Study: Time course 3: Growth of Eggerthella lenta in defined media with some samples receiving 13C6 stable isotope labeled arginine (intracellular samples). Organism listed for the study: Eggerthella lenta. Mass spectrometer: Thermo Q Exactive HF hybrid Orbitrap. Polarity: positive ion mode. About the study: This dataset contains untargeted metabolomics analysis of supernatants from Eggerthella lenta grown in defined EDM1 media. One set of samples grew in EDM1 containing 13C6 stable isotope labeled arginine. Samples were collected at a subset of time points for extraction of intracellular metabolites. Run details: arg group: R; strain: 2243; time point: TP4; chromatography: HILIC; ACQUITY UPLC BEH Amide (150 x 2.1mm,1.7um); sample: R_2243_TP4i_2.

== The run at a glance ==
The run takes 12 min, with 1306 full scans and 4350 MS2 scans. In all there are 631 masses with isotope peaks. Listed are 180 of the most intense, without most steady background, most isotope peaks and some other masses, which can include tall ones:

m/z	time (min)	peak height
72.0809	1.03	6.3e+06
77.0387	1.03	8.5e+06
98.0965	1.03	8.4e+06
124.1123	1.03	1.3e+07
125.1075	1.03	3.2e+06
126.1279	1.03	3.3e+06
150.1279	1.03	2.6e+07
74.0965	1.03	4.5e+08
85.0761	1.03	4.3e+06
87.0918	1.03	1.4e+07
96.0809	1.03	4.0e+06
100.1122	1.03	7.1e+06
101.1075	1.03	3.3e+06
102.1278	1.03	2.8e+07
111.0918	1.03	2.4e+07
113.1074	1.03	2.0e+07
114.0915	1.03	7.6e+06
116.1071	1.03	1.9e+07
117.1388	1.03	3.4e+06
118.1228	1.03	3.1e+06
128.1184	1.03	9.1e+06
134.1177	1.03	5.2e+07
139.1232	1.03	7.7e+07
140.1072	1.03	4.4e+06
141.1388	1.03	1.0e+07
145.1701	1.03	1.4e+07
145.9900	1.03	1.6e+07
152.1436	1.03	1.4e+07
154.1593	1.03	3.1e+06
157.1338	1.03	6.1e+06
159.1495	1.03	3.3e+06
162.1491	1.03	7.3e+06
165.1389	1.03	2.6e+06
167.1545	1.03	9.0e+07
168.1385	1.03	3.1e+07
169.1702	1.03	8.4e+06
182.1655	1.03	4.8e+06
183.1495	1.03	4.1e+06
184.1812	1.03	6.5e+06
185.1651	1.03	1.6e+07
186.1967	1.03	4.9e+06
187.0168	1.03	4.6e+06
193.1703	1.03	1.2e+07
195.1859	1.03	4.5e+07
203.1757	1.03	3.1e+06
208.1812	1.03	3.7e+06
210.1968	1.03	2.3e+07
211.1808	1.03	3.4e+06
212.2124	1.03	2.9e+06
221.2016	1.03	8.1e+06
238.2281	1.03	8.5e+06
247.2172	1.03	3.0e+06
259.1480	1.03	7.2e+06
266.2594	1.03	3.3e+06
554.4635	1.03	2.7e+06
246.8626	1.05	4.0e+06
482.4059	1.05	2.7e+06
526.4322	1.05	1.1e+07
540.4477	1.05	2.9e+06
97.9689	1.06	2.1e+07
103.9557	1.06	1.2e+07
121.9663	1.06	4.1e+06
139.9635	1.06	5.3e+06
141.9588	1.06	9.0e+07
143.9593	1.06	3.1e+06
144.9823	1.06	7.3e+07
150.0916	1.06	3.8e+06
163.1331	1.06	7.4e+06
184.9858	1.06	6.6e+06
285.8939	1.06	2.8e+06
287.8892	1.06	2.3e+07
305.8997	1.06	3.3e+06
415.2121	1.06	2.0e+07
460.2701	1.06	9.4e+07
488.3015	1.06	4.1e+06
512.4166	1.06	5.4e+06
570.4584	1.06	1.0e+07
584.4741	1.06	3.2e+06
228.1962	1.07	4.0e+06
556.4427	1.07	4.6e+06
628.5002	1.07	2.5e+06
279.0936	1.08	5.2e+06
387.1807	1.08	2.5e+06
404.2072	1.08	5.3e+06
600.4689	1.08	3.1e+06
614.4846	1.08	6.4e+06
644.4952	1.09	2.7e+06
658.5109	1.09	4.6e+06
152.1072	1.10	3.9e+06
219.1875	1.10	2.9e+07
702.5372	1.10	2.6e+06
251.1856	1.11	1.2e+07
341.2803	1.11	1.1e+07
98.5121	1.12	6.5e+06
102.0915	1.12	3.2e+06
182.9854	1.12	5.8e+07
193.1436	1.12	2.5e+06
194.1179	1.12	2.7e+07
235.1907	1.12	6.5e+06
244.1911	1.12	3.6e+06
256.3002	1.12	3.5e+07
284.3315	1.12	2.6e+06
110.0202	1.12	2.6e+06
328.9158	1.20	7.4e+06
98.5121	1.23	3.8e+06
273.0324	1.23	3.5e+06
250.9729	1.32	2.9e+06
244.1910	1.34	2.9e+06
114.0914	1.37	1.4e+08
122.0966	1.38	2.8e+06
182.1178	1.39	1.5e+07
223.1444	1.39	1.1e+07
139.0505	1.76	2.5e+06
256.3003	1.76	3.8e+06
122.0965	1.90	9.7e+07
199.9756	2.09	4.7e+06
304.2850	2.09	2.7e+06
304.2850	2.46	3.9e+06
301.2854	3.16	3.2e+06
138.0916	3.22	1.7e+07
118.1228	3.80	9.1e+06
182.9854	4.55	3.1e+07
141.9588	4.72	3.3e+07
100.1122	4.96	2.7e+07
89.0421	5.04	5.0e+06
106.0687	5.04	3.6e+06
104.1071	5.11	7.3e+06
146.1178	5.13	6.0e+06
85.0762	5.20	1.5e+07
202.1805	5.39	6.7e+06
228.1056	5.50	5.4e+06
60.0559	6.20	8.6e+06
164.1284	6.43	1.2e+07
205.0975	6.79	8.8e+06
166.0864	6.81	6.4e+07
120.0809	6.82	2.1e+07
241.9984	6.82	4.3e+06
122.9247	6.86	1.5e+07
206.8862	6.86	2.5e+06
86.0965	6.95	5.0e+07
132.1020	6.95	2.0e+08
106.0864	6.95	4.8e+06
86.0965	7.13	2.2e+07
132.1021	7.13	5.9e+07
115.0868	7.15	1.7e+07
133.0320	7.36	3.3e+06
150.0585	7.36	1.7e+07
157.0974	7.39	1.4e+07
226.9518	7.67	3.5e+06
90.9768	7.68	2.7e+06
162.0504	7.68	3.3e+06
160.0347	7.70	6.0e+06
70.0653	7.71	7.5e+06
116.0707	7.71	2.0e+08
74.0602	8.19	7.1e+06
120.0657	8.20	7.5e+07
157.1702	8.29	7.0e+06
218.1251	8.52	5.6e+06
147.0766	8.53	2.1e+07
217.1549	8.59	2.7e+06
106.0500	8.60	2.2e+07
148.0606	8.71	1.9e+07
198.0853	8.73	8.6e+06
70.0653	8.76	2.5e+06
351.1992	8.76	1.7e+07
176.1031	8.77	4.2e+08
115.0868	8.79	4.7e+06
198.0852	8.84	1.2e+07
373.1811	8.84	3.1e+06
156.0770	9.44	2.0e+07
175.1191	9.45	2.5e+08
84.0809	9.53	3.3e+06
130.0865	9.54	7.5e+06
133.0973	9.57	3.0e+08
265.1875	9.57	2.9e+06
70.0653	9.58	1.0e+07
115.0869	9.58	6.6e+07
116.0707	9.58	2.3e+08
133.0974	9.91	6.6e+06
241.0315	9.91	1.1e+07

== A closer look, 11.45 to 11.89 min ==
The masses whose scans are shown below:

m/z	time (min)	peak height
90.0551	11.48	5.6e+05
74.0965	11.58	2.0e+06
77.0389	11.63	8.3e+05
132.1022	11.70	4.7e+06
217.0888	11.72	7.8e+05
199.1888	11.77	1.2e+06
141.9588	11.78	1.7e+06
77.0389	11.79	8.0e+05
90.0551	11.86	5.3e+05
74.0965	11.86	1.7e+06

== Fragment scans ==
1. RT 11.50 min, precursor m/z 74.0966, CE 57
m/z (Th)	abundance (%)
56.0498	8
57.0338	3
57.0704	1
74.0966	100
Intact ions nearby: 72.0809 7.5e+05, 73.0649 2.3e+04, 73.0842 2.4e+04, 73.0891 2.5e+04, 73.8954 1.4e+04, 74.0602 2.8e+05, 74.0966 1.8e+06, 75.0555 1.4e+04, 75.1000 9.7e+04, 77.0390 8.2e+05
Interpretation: Best ion formula, uncertain: C4H12N+.

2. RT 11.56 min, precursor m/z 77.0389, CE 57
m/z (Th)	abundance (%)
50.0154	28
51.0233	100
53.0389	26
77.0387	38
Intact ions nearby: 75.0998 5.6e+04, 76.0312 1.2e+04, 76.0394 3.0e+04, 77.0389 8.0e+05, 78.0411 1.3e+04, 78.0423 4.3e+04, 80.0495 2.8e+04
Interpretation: Composition C6H5+; not identified further. May be an in-source fragment.
Peak formulas, by exact mass: 50.0154 = C4H2+•; 51.0233 = C4H3+ loss of C2H2; 77.0387 = C6H5+ (precursor)

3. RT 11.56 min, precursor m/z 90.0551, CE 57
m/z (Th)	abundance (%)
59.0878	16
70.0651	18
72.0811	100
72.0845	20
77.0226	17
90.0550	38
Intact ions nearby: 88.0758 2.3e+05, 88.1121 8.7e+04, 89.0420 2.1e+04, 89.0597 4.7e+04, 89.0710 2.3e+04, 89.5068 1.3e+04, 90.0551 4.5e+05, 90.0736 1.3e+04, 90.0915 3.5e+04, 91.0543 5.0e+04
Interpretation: Composition C3H8NO2+; not identified further. Much of the strong signal is not assigned to this ion.

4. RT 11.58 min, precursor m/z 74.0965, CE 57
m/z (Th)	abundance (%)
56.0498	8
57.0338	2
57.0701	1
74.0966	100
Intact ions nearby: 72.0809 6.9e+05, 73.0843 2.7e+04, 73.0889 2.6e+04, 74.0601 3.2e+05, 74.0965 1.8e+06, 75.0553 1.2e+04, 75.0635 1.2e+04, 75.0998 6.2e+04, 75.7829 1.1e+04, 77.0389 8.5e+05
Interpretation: Best ion formula, uncertain: C4H12N+.

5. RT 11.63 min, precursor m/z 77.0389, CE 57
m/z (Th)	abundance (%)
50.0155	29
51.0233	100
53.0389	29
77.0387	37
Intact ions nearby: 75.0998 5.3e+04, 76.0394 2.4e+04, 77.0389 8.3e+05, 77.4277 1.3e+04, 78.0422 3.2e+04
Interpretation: Best ion formula, uncertain: C6H5+. May be an in-source fragment.
Peak formulas, by exact mass: 50.0155 = C4H2+•; 51.0233 = C4H3+ loss of C2H2; 77.0387 = C6H5+ (precursor)

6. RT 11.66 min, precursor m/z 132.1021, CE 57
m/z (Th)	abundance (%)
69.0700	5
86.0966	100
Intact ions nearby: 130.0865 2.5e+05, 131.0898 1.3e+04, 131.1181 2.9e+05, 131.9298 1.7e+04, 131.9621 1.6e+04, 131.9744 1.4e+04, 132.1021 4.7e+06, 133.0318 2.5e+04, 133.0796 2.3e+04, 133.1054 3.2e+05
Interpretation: Ion C6H14NO2+, likely [M+H]+ of C6H13NO2; structure open.
Peak formulas, by exact mass: 69.0700 = C5H9+ loss of CH5NO2; 86.0966 = C5H12N+ loss of CH2O2
Chance of each structure for C6H13NO2 [M+H]+: 32% Leucine, CC(C)CC(N)C(=O)O; 9% Isoleucine, CCC(C)C(N)C(=O)O; 3% Norleucine, CCCCC(N)C(=O)O; 56% not listed

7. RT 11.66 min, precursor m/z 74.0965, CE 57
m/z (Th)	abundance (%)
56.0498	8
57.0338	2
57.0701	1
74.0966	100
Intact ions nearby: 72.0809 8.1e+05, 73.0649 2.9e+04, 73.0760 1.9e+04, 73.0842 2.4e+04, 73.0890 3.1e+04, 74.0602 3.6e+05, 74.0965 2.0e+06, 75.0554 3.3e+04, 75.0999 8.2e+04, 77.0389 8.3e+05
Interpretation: Best ion formula, uncertain: C4H12N+.

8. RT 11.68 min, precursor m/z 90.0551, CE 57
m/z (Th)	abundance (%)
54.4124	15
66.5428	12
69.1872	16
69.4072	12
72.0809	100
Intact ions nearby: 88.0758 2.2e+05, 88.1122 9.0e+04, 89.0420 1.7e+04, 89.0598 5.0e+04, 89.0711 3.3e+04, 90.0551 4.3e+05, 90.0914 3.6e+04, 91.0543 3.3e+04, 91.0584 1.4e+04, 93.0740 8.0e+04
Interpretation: Composition C3H8NO2+; not identified further. A better scan would help confirm this. Much of the strong signal is not assigned to this ion.

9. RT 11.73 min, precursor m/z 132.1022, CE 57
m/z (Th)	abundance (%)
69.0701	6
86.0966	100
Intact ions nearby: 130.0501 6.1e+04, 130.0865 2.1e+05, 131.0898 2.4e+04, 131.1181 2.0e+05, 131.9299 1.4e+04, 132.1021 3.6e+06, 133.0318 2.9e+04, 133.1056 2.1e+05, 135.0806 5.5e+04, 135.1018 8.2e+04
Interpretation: Ion C6H14NO2+, likely [M+H]+ of C6H13NO2; structure open.
Peak formulas, by exact mass: 69.0701 = C5H9+ loss of CH5NO2; 86.0966 = C5H12N+ loss of CH2O2
Chance of each structure for C6H13NO2 [M+H]+: 32% Leucine, CC(C)CC(N)C(=O)O; 9% Isoleucine, CCC(C)C(N)C(=O)O; 4% Norleucine, CCCCC(N)C(=O)O; 55% not listed

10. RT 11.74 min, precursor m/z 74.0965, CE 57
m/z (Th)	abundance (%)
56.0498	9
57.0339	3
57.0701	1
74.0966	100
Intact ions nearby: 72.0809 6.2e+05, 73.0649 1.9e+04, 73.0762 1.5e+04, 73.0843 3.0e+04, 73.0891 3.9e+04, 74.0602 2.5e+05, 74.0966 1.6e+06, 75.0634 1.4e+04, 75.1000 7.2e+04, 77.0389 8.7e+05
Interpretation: Best ion formula, uncertain: C4H12N+.

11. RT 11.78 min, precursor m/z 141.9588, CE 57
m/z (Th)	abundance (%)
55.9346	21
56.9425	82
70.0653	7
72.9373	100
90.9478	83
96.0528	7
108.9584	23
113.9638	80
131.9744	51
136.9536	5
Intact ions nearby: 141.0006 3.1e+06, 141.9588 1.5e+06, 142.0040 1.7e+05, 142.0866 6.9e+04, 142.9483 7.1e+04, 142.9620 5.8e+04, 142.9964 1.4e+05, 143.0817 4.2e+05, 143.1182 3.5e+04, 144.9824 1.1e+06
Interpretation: Likely inorganic or metal-containing ion.

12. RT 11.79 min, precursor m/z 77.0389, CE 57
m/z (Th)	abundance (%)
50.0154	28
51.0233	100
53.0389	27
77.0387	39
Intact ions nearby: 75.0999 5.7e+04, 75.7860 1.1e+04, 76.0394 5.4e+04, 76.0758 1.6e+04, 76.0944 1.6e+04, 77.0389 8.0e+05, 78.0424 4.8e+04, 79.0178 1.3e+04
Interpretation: Best ion formula, uncertain: C6H5+. May be an in-source fragment.
Peak formulas, by exact mass: 50.0154 = C4H2+•; 51.0233 = C4H3+ loss of C2H2; 77.0387 = C6H5+ (precursor)

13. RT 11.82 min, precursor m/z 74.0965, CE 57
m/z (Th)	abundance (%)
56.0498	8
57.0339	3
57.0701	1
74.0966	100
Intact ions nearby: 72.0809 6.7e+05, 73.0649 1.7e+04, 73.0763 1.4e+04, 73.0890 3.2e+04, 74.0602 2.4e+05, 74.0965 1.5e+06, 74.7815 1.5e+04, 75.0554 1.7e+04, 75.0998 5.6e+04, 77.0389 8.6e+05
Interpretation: Best ion formula, uncertain: C4H12N+.

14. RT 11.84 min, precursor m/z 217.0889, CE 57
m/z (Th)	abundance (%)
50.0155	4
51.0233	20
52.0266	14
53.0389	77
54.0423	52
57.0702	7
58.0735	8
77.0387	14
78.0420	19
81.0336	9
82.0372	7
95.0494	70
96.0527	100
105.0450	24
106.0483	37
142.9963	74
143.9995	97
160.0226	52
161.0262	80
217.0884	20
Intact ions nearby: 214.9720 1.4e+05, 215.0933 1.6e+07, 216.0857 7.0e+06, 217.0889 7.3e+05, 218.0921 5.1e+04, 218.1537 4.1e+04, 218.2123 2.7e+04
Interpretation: Probably not a sample metabolite as such: magnesium adduct ion, MgC4H16N3O4Na+.

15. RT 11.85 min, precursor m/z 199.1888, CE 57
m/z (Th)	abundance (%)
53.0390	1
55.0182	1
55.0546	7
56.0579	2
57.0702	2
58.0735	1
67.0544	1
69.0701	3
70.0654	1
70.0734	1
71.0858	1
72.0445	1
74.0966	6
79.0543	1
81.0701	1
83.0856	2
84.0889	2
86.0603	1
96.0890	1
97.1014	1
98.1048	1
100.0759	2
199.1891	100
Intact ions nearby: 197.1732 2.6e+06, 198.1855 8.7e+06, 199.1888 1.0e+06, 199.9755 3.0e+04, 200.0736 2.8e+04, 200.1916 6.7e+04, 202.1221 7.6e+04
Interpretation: Small ions: 74.0966 C4H12N+.

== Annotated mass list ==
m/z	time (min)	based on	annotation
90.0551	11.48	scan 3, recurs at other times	probably C3H8NO2+ (the spectrum may be mixed) (perhaps background, or a peak's tail)
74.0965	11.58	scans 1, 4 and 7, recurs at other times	tentatively C4H12N+ (perhaps background, or a peak's tail)
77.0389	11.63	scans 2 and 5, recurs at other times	C6H5+ (perhaps background, or a peak's tail)
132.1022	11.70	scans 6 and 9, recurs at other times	probably C6H13NO2 [M+H]+ (perhaps background, or a peak's tail)
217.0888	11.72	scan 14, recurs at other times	probably a magnesium adduct ion (perhaps background, or a peak's tail)
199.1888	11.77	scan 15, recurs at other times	not assigned (perhaps background, or a peak's tail)
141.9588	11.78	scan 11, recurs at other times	probably an inorganic or metal-containing ion (perhaps background, or a peak's tail)
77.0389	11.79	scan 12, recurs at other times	tentatively C6H5+ (perhaps background, or a peak's tail)
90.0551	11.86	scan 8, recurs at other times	probably C3H8NO2+ (the spectrum may be mixed) (perhaps background, or a peak's tail)
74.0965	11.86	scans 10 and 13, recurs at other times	tentatively C4H12N+ (perhaps background, or a peak's tail)